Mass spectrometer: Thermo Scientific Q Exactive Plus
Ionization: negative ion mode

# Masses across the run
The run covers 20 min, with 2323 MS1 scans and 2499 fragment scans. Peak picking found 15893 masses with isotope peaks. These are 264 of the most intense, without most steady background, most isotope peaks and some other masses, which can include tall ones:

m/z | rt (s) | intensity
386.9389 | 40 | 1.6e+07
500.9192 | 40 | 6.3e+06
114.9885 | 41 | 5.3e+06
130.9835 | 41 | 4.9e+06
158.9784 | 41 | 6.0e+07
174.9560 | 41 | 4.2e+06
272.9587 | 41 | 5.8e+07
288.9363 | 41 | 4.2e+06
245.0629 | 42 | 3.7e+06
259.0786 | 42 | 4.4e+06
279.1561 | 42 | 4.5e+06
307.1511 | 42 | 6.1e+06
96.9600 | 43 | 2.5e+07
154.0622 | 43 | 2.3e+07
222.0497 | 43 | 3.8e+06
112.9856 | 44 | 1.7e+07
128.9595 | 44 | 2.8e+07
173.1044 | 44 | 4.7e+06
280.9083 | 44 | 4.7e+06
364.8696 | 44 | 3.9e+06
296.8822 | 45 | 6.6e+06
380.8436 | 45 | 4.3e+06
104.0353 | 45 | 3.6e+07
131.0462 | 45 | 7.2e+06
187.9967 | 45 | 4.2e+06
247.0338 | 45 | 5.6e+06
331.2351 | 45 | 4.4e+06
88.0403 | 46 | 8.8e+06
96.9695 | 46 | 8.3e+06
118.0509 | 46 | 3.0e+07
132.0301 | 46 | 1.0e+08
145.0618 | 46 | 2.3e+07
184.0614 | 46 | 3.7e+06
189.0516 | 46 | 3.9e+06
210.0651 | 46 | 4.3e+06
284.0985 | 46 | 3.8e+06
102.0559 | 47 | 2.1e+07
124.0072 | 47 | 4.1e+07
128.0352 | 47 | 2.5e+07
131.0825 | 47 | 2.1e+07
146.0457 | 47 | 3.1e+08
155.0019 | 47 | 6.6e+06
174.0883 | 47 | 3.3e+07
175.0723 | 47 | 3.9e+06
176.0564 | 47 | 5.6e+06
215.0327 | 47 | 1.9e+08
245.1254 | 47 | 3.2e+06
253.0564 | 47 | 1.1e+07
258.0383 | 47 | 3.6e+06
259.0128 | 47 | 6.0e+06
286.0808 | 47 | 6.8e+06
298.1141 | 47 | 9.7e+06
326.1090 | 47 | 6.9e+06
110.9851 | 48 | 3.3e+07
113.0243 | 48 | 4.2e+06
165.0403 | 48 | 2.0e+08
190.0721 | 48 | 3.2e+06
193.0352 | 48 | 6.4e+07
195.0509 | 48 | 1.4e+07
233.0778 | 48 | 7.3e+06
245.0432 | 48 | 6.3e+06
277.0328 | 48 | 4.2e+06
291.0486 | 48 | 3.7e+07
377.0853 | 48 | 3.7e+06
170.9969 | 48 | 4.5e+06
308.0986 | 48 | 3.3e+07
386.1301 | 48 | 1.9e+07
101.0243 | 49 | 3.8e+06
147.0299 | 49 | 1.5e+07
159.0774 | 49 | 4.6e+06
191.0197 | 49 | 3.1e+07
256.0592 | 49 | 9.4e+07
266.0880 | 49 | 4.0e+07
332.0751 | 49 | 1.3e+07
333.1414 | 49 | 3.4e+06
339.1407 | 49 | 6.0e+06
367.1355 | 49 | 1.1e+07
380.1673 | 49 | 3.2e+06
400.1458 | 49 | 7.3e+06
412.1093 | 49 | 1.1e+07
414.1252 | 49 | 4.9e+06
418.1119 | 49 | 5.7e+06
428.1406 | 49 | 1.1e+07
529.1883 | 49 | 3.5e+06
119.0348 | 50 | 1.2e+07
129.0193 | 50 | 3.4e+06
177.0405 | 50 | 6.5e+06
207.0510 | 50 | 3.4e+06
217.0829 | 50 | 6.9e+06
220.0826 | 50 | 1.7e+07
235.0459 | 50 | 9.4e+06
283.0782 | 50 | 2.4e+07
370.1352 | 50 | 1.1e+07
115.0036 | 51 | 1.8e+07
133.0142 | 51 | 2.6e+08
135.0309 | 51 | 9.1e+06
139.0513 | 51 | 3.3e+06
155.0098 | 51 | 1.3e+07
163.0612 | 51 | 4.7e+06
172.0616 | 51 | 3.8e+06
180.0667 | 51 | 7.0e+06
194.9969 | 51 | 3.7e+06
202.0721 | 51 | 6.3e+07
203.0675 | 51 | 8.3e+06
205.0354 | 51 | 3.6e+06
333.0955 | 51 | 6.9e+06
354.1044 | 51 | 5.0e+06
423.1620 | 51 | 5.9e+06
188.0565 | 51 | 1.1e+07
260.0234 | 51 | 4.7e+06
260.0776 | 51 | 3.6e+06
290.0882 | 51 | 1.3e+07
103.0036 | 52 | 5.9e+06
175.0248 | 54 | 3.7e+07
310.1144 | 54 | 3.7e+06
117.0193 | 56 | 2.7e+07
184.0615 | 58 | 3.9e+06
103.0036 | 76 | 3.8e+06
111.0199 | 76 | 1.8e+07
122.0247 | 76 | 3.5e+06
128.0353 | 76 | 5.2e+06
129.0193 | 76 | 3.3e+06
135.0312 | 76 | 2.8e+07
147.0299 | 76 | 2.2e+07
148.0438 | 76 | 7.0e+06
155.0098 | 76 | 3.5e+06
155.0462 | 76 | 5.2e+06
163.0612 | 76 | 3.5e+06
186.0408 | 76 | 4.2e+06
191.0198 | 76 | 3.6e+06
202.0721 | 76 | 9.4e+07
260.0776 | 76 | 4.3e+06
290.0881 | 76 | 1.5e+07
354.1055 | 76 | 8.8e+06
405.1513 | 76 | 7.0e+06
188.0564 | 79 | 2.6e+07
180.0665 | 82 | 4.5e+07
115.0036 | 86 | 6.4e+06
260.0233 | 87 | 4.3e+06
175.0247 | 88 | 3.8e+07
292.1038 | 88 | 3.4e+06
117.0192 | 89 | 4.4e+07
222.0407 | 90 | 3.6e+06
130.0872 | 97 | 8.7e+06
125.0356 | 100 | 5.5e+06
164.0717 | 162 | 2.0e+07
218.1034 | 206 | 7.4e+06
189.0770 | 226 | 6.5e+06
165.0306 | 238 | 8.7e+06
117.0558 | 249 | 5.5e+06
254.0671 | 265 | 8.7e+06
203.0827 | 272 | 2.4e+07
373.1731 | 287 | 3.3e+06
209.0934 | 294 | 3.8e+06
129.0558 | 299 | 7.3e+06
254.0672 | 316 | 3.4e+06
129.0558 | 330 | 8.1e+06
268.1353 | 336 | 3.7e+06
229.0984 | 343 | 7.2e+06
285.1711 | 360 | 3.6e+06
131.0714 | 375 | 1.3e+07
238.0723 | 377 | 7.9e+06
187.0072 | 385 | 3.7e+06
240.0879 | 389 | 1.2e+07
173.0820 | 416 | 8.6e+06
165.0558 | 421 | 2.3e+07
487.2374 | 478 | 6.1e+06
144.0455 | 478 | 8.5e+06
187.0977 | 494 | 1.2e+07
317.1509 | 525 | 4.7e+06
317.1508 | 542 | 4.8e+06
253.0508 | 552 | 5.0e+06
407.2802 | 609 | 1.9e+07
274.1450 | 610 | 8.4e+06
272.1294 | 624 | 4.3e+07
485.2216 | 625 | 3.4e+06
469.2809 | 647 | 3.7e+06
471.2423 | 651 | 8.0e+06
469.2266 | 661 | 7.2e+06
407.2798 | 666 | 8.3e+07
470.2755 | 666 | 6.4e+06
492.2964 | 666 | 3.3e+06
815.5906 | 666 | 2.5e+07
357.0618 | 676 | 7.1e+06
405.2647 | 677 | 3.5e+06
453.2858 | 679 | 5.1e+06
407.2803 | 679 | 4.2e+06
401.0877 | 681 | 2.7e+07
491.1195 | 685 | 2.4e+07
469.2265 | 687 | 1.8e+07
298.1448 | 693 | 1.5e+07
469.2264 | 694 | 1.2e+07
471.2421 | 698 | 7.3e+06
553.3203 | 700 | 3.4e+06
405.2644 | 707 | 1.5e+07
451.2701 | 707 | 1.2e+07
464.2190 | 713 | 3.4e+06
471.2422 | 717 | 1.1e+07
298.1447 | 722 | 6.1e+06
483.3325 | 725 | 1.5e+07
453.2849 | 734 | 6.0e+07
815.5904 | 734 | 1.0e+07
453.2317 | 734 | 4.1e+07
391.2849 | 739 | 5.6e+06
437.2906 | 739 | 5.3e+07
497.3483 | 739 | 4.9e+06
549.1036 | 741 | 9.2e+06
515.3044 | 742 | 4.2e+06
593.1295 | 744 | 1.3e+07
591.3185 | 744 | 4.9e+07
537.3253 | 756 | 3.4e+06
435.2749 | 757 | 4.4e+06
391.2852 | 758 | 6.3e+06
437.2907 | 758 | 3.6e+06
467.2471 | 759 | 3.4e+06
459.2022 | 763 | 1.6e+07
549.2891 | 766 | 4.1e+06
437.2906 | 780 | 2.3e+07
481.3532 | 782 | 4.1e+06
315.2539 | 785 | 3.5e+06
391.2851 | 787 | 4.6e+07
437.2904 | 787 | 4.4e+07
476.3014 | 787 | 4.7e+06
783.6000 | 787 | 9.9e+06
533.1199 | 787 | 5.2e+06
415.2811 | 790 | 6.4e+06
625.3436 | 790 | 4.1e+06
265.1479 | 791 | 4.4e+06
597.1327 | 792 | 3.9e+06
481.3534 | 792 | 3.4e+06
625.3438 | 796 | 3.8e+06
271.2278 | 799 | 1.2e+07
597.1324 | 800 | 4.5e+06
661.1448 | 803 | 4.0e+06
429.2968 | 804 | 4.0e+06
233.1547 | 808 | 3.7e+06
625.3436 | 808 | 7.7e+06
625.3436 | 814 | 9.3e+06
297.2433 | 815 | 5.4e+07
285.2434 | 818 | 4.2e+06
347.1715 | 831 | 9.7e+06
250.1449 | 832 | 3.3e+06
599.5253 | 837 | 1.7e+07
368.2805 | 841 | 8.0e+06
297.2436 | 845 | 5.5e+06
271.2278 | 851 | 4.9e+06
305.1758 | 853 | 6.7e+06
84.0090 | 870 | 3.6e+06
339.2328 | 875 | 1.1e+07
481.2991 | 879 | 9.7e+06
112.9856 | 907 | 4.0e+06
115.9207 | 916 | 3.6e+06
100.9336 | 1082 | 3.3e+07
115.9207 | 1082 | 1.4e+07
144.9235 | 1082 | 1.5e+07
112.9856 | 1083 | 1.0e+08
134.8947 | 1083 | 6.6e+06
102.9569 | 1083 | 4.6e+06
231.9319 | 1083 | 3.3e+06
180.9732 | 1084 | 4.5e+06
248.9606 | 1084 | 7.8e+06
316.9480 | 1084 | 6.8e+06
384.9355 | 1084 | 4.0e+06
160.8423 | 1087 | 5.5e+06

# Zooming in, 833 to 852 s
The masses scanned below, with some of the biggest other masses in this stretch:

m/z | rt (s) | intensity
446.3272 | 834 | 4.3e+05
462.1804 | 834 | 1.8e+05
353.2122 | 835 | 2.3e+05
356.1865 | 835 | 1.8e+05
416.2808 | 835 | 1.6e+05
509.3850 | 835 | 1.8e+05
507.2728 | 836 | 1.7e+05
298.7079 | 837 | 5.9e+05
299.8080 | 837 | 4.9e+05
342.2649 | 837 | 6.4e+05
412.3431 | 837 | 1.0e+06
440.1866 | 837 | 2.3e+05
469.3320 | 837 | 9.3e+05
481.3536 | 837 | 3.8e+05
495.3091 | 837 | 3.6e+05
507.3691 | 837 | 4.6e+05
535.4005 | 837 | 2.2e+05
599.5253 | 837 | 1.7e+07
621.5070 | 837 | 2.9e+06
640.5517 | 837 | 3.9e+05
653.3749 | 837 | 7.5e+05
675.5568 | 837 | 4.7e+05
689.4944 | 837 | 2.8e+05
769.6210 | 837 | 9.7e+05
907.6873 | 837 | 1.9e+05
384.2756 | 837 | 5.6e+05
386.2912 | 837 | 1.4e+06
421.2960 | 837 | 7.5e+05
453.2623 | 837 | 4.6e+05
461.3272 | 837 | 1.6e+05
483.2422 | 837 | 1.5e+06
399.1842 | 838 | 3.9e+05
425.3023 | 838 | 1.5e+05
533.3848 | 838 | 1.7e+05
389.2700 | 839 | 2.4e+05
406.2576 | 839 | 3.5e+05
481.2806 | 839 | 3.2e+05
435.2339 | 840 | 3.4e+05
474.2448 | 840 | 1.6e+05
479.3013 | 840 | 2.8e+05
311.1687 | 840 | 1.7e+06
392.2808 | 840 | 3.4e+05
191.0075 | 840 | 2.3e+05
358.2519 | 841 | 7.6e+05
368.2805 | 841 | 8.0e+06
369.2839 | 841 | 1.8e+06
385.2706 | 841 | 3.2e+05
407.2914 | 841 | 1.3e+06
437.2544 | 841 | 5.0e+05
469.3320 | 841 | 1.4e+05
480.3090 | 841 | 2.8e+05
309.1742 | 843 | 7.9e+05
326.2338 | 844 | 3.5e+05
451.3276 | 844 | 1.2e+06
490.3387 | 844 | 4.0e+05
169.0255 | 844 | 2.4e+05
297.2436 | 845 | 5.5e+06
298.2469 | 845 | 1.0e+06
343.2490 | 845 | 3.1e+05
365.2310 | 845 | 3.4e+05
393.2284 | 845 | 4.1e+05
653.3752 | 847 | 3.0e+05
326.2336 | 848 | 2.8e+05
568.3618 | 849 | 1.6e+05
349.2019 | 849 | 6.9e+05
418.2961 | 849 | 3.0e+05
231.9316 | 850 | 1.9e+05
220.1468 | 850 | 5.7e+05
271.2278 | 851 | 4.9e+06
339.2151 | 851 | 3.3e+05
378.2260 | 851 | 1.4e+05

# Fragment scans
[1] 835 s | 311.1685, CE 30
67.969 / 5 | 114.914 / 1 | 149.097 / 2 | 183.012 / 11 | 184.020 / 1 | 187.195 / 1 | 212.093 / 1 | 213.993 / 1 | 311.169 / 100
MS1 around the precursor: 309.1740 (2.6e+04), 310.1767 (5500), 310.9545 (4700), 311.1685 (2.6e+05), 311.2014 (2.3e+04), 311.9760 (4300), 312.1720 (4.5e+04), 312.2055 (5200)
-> Ion formula probably C17H27O3S-. (p = 0.57).
Assigned peaks: 149.097 C10H13O- | 183.012 C8H7O3S- | 311.169 C17H27O3S- precursor
Candidates for C17H28O3S [M-H]-, with the chance of each: 4-undecan-3-ylbenzenesulfonic acid, CCCCCCCCC(CC)c1ccc(S(=O)(=O)O)cc1, p=0.20 | 4-undecylbenzenesulfonic acid, CCCCCCCCCCCc1ccc(S(=O)(=O)O)cc1, p=0.09 | C11-LAS, CCCCCCC(CCCC)c1ccc(S(=O)(=O)O)cc1, p=0.07 | 4-undecan-2-ylbenzenesulfonic acid, CCCCCCCCCC(C)c1ccc(S(=O)(=O)O)cc1, p=0.03 | not listed, p=0.61

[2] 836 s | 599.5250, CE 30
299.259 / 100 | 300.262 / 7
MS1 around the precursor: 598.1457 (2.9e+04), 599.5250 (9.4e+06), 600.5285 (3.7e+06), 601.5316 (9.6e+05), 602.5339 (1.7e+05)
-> The ion is C36H71O6-. (p = 0.99). Class: Fatty Acyls.
Assigned peaks: 299.259 C18H35O3-

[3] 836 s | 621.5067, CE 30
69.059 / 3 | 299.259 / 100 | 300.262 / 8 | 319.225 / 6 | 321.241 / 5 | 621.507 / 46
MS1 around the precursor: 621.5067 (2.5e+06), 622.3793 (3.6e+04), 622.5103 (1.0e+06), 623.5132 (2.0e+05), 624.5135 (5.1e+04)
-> The ion is C36H70NaO6-. Another ion of the same compound would help confirm this. (p = 0.97).
Assigned peaks: 299.259 C18H35O3- | 319.225 C18H32NaO3- | 321.241 C18H34NaO3- | 621.507 C36H70NaO6- precursor

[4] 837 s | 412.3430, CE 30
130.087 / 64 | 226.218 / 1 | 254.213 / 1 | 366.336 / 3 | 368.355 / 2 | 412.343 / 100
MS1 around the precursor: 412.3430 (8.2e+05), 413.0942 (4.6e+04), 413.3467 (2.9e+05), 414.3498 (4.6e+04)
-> Ion C24H46NO4-, likely [M-H]- of C24H47NO4; structure open. (p = 0.99). Class: Carboxylic acids and derivatives.
Assigned peaks: 130.087 C6H12NO2- | 412.343 C24H46NO4- precursor
Candidates for C24H47NO4 [M-H]-, with the chance of each: CCCCCCCCC(O)CCCCCCCCC(=O)NC(CC(C)C)C(=O)O (in silico), p=0.10 | CCCCCCCCC(O)CCCCCCCCC(=O)NC(C(=O)O)C(C)CC (in silico), p=0.05 | CCCCCCC(O)CCCCCCCCCCC(=O)NC(C(=O)O)C(C)CC (in silico), p=0.03 | not listed, p=0.82

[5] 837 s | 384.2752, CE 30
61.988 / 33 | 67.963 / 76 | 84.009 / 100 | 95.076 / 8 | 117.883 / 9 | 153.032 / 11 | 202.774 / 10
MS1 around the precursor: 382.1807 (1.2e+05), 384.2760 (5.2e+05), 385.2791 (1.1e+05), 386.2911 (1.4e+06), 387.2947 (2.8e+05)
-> Ion formula probably C21H38NO5-. (p = 0.74).
Assigned peaks: 84.009 C3H2NO2-

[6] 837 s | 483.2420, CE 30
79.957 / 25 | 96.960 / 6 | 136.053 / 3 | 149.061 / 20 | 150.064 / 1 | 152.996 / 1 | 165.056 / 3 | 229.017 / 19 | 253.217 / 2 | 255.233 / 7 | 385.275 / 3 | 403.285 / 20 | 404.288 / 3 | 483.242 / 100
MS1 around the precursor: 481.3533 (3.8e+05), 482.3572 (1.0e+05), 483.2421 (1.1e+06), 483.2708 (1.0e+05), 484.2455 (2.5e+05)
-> Ion C25H39O7S-, likely [M-H]- of C25H40O7S; structure open. (p = 0.89).
Assigned peaks: 96.960 HO4S- | 136.053 C8H8O2-• | 149.061 C9H9O2- | 165.056 C9H9O3- | 229.017 C9H9O5S- | 253.217 C16H29O2- | 255.233 C16H31O2- | 385.275 C25H37O3- | 403.285 C25H39O4- | 483.242 C25H39O7S- precursor
Candidates for C25H40O7S [M-H]-, with the chance of each: Cc1c(OS(=O)(=O)O)cc2c(c1C)OC(C)(CCCC(C)CCCC(C)CCC(=O)O)CC2 (in silico), p=0.13 | not listed, p=0.87

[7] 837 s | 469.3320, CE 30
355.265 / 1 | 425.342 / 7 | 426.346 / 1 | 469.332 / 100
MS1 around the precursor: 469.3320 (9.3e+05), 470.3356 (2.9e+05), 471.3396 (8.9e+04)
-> Ion C30H45O4-, likely [M-H]- of C30H46O4; structure open. (p = 0.71).
Assigned peaks: 355.265 C24H35O2- | 425.342 C29H45O2- | 469.332 C30H45O4- precursor
Candidates for C30H46O4 [M-H]-, with the chance of each: enoxolone, CC1(C(=O)O)CCC2(C)CCC3(C)C(=CC(=O)C4C5(C)CCC(O)C(C)(C)C5CCC43C)C2C1, p=0.16 | CC(=CCCC(C)C1CCC2(C)C3=CCC4C(C)(C)C(=O)CCC4(C)C3C(O)CC12C)C(=O)O, p=0.04 | 11-Keto-beta-boswellic acid, CC1CCC2(C)CCC3(C)C(=CC(=O)C4C5(C)CCC(O)C(C)(C(=O)O)C5CCC43C)C2C1C, p=0.03 | not listed, p=0.77

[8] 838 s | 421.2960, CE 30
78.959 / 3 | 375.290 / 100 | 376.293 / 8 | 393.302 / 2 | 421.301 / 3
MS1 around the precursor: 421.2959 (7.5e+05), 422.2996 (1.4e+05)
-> The ion is C25H41O5-. (p = 1.00).
Assigned peaks: 375.290 C24H39O3-

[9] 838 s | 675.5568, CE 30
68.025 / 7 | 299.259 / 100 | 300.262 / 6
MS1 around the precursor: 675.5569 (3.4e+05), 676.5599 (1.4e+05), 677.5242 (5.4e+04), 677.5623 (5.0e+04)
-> Ion formula probably C42H75O6-. (p = 0.51).
Assigned peaks: 299.259 C18H35O3-

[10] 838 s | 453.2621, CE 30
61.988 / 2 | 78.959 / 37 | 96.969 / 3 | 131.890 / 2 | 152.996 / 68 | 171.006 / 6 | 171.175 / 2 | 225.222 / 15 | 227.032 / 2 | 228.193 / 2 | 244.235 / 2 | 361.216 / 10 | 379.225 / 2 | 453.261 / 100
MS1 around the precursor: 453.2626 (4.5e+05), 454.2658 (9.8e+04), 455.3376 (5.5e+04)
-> Tentatively the lipid LPG O-15:1 (C21H43O8P, [M-H]-). (p = 0.66).
Assigned peaks: 78.959 O3P- | 96.969 H2O4P- | 152.996 C3H6O5P- | 171.006 C3H8O6P- | 225.222 C15H29O- | 453.261 C21H42O8P- precursor

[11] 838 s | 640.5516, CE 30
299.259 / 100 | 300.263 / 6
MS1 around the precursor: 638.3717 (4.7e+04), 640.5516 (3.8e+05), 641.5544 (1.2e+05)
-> Tentatively the lipid Cer 36:1;O3 (C36H71NO4, [M+CH3COO]-). (p = 0.54).
Assigned peaks: 299.259 C18H35O3-

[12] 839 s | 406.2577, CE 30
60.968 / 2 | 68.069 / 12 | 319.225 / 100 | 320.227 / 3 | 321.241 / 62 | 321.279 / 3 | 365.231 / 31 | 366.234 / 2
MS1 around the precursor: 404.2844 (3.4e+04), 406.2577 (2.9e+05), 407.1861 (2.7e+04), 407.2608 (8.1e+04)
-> Ion formula probably C21H37NNaO5-. Another ion of the same compound would help confirm this. (p = 0.72).
Assigned peaks: 319.225 C18H32NaO3- | 321.241 C18H34NaO3- | 365.231 C19H34NaO5-

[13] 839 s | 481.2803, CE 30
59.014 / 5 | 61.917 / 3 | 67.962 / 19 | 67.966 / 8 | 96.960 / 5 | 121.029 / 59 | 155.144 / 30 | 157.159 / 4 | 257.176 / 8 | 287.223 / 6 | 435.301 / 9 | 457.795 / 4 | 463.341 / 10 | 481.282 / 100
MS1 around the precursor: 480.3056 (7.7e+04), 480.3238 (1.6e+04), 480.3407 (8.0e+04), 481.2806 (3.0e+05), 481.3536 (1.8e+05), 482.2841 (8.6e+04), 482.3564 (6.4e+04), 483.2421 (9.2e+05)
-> Ion formula probably C26H41O8-. (p = 0.52).
Assigned peaks: 59.014 C2H3O2- | 121.029 C7H5O2- | 155.144 C10H19O- | 157.159 C10H21O- | 257.176 C14H25O4- | 287.223 C16H31O4- | 481.282 C26H41O8- precursor
Candidates for C26H42O8 [M-H]-, with the chance of each: CCCCCCCCCCOCCOCCOCCOCCOC(=O)c1ccccc1C(=O)O, p=0.49 | not listed, p=0.51

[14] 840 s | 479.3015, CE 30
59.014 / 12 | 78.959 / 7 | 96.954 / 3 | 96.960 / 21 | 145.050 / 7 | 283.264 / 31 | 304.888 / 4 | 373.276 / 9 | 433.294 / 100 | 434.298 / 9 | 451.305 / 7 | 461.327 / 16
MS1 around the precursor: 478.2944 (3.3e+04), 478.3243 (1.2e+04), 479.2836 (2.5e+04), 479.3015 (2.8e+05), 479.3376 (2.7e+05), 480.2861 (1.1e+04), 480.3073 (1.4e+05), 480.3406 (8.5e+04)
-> The ion is C27H43O7-. (p = 0.97). Class: Steroids and steroid derivatives.
Assigned peaks: 59.014 C2H3O2- | 145.050 C6H9O4- | 283.264 C18H35O2- | 373.276 C24H37O3- | 433.294 C26H41O5- | 451.305 C26H43O6-

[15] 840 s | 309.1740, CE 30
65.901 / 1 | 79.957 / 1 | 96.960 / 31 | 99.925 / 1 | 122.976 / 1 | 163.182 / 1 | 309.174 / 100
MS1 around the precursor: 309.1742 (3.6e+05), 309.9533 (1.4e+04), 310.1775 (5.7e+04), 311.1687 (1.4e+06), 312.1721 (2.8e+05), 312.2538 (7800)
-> Likely C12-ae1s (tentative), CCCCCCCCCCCCOCCOS(=O)(=O)O or a close isomer (C14H30O5S, [M-H]-). (p = 0.81). Class: Organic sulfuric acids and derivatives.
Assigned peaks: 96.960 HO4S- | 309.174 C14H29O5S- precursor

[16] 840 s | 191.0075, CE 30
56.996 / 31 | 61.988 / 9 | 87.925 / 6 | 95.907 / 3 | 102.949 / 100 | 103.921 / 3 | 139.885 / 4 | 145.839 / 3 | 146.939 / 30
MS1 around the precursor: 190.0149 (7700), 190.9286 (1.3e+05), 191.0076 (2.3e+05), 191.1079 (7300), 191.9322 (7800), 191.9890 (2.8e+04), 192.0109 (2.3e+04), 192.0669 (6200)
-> Ion formula probably C6H4N2NaO4-. Another ion of the same compound would help confirm this. Much of the strong signal is not assigned to this ion.

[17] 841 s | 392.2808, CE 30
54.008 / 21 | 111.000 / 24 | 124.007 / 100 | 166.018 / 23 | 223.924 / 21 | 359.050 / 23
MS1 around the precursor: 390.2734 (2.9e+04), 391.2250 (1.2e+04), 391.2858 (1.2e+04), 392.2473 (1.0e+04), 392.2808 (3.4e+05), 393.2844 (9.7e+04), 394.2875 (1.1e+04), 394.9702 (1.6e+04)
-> Ion formula probably C23H38NO4-. Much of the strong signal is not assigned to this ion.

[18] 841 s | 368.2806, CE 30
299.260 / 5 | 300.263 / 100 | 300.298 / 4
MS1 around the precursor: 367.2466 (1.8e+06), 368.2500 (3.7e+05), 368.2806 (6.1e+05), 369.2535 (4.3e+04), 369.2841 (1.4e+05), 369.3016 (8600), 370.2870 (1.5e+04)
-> Ion formula probably C21H38NO4-. This scan alone may not settle the call. Much of the strong signal is not assigned to this ion.

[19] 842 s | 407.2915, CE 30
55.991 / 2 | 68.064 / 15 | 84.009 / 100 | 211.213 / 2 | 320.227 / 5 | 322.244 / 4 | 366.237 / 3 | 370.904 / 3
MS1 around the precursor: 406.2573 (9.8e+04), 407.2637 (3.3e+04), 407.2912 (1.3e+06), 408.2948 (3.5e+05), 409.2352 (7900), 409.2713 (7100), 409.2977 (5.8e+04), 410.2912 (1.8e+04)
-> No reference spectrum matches. Formula candidates: C23H39N2O4- 0.43.

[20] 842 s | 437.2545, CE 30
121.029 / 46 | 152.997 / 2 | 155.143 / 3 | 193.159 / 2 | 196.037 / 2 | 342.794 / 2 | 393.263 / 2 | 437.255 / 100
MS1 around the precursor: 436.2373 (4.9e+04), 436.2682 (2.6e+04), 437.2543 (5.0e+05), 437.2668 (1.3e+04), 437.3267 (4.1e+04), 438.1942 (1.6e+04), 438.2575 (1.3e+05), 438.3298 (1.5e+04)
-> Ion formula probably C24H37O7-. (p = 0.52).
Assigned peaks: 121.029 C7H5O2- | 155.143 C10H19O- | 193.159 C13H21O- | 393.263 C23H37O5- | 437.255 C24H37O7- precursor
Candidates for C24H38O7 [M-H]-, with the chance of each: 2-[2-[2-(2-decoxyethoxy)ethoxy]ethoxycarbonyl]benzoic acid, CCCCCCCCCCOCCOCCOCCOC(=O)c1ccccc1C(=O)O, p=0.12 | CCCCCCCCCCOCCOCCOCCOC(=O)c1ccc(C(=O)O)cc1 (in silico), p=0.05 | not listed, p=0.83

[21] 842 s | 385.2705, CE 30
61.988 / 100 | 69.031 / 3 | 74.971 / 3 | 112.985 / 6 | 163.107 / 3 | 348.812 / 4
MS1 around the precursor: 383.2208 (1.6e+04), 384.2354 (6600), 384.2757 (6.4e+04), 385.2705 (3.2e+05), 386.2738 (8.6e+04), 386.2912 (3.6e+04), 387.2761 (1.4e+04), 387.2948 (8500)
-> Appears at about the same time as scan 18, and together they fit one molecule, C20H37NO2, as [M+HCOO]- there and [M+NO3]- here. The ion is then C20H37N2O5-.

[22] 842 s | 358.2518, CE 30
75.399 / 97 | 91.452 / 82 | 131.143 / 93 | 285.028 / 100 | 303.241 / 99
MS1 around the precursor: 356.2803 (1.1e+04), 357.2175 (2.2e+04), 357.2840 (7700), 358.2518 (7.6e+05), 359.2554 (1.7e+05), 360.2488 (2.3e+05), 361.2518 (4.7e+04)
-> Elutes with scan 18, and together they fit one molecule, C20H37NO2, as [M+HCOO]- there and [M+Cl]- here. So this ion is probably C20H37ClNO2-.

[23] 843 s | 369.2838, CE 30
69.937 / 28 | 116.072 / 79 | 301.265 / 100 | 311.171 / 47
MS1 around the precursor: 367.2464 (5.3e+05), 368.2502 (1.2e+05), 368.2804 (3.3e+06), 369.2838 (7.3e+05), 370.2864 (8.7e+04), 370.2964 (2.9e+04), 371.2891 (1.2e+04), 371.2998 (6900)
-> Ion formula probably C21H38NO4-. The selected precursor is its M+1 isotope peak.

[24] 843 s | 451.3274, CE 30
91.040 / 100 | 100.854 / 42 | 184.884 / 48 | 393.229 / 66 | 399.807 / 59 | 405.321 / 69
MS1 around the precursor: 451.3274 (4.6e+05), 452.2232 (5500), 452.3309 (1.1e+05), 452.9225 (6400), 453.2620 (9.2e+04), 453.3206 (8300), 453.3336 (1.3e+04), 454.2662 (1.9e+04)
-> Ion formula probably C23H47O8-. Much of the strong signal is not assigned to this ion.

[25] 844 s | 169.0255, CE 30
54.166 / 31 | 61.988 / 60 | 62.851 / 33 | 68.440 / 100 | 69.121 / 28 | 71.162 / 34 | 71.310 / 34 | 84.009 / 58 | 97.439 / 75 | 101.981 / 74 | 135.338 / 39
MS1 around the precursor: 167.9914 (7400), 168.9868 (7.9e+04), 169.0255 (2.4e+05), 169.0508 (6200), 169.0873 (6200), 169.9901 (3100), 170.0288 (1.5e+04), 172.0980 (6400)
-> Ion formula probably C6H5N2O4-. Much of the strong signal is not assigned to this ion.

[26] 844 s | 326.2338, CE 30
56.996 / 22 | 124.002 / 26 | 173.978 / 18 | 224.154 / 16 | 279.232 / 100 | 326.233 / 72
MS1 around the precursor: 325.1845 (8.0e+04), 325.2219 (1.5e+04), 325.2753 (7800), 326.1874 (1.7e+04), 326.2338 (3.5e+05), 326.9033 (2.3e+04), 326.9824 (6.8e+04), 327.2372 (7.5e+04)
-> Ion C18H32NO4-, likely [M-H]- of C18H33NO4; structure open.

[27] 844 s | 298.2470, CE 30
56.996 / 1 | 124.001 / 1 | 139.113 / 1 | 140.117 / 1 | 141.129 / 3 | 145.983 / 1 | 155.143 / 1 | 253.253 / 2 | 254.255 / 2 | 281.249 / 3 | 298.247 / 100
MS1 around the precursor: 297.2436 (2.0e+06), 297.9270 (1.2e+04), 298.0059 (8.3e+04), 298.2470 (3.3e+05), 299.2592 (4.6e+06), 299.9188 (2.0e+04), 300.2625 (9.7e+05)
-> The ion is C18H33O3-. The selected precursor is its M+1 isotope peak.

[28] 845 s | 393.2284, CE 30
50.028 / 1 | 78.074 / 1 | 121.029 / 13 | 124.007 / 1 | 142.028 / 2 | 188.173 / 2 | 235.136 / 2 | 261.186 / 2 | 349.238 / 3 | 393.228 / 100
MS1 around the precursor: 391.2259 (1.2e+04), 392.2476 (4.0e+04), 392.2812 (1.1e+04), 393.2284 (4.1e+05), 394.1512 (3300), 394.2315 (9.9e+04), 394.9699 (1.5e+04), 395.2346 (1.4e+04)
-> Ion formula probably C22H33O6-. This scan alone may not settle the call. (p = 0.81).
Assigned peaks: 121.029 C7H5O2- | 261.186 C17H25O2- | 349.238 C21H33O4- | 393.228 C22H33O6- precursor

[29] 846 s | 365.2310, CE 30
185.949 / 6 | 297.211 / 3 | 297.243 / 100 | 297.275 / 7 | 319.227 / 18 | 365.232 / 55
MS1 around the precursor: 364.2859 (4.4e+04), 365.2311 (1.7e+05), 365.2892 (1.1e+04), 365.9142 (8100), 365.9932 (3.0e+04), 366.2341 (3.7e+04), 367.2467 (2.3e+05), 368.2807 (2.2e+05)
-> The ion is C19H34NaO5-. Another ion of the same compound would help confirm this. (p = 0.98).
Assigned peaks: 297.243 C18H33O3- | 365.232 C19H34NaO5- precursor

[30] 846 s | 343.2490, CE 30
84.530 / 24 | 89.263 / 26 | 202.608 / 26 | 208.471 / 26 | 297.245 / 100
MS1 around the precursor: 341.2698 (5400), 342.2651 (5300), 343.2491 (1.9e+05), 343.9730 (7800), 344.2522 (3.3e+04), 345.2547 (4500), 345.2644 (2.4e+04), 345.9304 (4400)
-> The ion is C19H35O5-. This scan alone may not settle the call. Much of the strong signal is not assigned to this ion.

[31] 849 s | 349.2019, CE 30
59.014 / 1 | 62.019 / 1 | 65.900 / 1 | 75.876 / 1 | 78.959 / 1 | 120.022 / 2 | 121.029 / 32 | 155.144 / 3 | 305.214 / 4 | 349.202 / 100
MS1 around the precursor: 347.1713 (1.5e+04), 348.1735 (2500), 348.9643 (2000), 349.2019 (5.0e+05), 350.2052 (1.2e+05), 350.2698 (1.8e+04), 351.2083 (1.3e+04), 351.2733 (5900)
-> Ion C20H29O5-, likely [M-H]- of C20H30O5; structure open. (p = 0.80). Class: Benzene and substituted derivatives.
Assigned peaks: 121.029 C7H5O2- | 155.144 C10H19O- | 349.202 C20H29O5- precursor
Candidates for C20H30O5 [M-H]-, with the chance of each: CCCCCCCCCCOCCOC(=O)c1ccc(C(=O)O)cc1 (in silico), p=0.14 | not listed, p=0.86

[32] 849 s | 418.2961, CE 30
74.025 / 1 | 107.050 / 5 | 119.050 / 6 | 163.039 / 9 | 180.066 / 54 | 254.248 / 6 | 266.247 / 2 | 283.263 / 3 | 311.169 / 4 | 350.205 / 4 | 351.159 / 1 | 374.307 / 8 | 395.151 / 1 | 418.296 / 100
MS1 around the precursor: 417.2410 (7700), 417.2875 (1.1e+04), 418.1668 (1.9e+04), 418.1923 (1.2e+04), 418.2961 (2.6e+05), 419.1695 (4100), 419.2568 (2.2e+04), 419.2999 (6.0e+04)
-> Likely Tyr-C16:0, CCCCCCCCCCCCCCCC(=O)NC(Cc1ccc(O)cc1)C(=O)O or a close isomer (C25H41NO4, [M-H]-). (p = 0.81). Class: Carboxylic acids and derivatives.
Assigned peaks: 107.050 C7H7O- | 119.050 C8H7O- | 163.039 C9H7O3- | 180.066 C9H10NO3- | 254.248 C16H32NO- | 283.263 C18H35O2- | 374.307 C24H40NO2- | 418.296 C25H40NO4- precursor

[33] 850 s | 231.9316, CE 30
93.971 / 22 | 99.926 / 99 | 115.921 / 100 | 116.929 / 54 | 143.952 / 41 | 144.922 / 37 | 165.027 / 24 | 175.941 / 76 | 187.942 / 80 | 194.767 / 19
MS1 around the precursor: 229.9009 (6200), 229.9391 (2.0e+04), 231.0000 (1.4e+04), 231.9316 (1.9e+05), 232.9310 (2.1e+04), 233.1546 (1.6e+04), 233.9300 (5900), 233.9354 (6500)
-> Likely inorganic or metal-containing ion. (p = 0.80)

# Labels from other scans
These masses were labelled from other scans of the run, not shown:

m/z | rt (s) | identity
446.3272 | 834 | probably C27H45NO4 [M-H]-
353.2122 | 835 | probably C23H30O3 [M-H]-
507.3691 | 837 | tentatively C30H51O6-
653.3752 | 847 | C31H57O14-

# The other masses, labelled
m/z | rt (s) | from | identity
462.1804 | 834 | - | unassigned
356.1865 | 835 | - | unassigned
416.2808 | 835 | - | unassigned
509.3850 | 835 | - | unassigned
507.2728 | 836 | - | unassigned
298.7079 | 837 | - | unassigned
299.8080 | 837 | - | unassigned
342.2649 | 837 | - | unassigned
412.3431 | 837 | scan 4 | probably C24H47NO4 [M-H]-
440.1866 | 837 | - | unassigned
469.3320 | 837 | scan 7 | probably C30H46O4 [M-H]-
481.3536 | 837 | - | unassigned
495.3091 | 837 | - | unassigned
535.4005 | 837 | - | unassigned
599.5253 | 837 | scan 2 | C36H71O6-
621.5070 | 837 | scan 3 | probably C36H70NaO6-
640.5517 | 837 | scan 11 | tentatively Cer 36:1;O3, C36H71NO4 [M+CH3COO]-
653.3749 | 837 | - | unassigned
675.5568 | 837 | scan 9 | tentatively C42H75O6-
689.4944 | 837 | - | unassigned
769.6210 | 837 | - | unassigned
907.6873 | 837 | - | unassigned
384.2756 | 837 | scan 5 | tentatively C21H38NO5-
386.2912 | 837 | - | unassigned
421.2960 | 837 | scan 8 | C25H41O5-
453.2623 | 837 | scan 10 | tentatively LPG O-15:1, C21H43O8P [M-H]-
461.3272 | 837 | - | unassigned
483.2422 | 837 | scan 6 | probably C25H40O7S [M-H]-
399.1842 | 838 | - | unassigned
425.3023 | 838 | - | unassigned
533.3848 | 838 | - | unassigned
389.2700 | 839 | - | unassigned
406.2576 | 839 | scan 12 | tentatively C21H37NNaO5-
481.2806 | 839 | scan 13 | tentatively C26H41O8-
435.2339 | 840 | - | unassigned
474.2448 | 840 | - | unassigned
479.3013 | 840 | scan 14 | C27H43O7-
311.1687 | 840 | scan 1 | tentatively C17H27O3S-
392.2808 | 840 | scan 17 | tentatively C23H38NO4- (the spectrum may be mixed)
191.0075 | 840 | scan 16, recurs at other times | tentatively C6H4N2NaO4- (the spectrum may be mixed) (perhaps background, or a peak's tail)
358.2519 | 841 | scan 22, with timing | probably [M+Cl]- of the molecule that gives 368.2805 (tentatively C20H37NO2)
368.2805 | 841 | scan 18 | tentatively C21H38NO4- (the spectrum may be mixed), which with 358.2519 and 385.2706 fits [M+HCOO]- of C20H37NO2
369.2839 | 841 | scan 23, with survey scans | probably an isotope peak of 368.2805
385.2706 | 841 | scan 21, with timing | probably [M+NO3]- of the molecule that gives 368.2805 (tentatively C20H37NO2)
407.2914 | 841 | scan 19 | unassigned
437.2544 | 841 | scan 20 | tentatively C24H37O7-
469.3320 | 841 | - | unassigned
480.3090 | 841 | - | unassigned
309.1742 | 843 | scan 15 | likely C12-ae1s (tentative) or an isomer, C14H30O5S [M-H]-, usually a lab contaminant
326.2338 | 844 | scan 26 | probably C18H33NO4 [M-H]-
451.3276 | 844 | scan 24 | tentatively C23H47O8- (the spectrum may be mixed)
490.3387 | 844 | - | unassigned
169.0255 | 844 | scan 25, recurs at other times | tentatively C6H5N2O4- (the spectrum may be mixed) (perhaps background, or a peak's tail)
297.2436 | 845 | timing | probably [M-H]- of the molecule that gives 343.2490 (C18H34O3)
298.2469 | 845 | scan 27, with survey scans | probably an isotope peak of 297.2436
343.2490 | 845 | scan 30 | probably C19H35O5- (the spectrum may be mixed), which with 297.2436 and 365.2310 fits [M+HCOO]- of C18H34O3
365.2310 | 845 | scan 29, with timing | probably [M-H+HCOONa]- of the molecule that gives 343.2490 (C18H34O3)
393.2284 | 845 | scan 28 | tentatively C22H33O6-
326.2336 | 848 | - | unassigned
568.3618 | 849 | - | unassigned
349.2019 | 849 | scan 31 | probably C20H30O5 [M-H]-
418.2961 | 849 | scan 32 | likely Tyr-C16:0 or an isomer, C25H41NO4 [M-H]-
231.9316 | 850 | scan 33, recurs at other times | probably an inorganic or metal-containing ion (perhaps background, or a peak's tail)
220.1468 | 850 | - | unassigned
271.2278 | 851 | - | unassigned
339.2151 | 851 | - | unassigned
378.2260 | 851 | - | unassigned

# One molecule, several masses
- At 841 s, 3 masses probably come from one molecule, C20H37NO2: 368.2805 [M+HCOO]-, 358.2519 [M+Cl]- and 385.2706 [M+NO3]-.
- At 845 s, 3 masses probably come from one molecule, C18H34O3: 343.2490 [M+HCOO]-, 297.2436 [M-H]- and 365.2310 [M-H+HCOONa]-.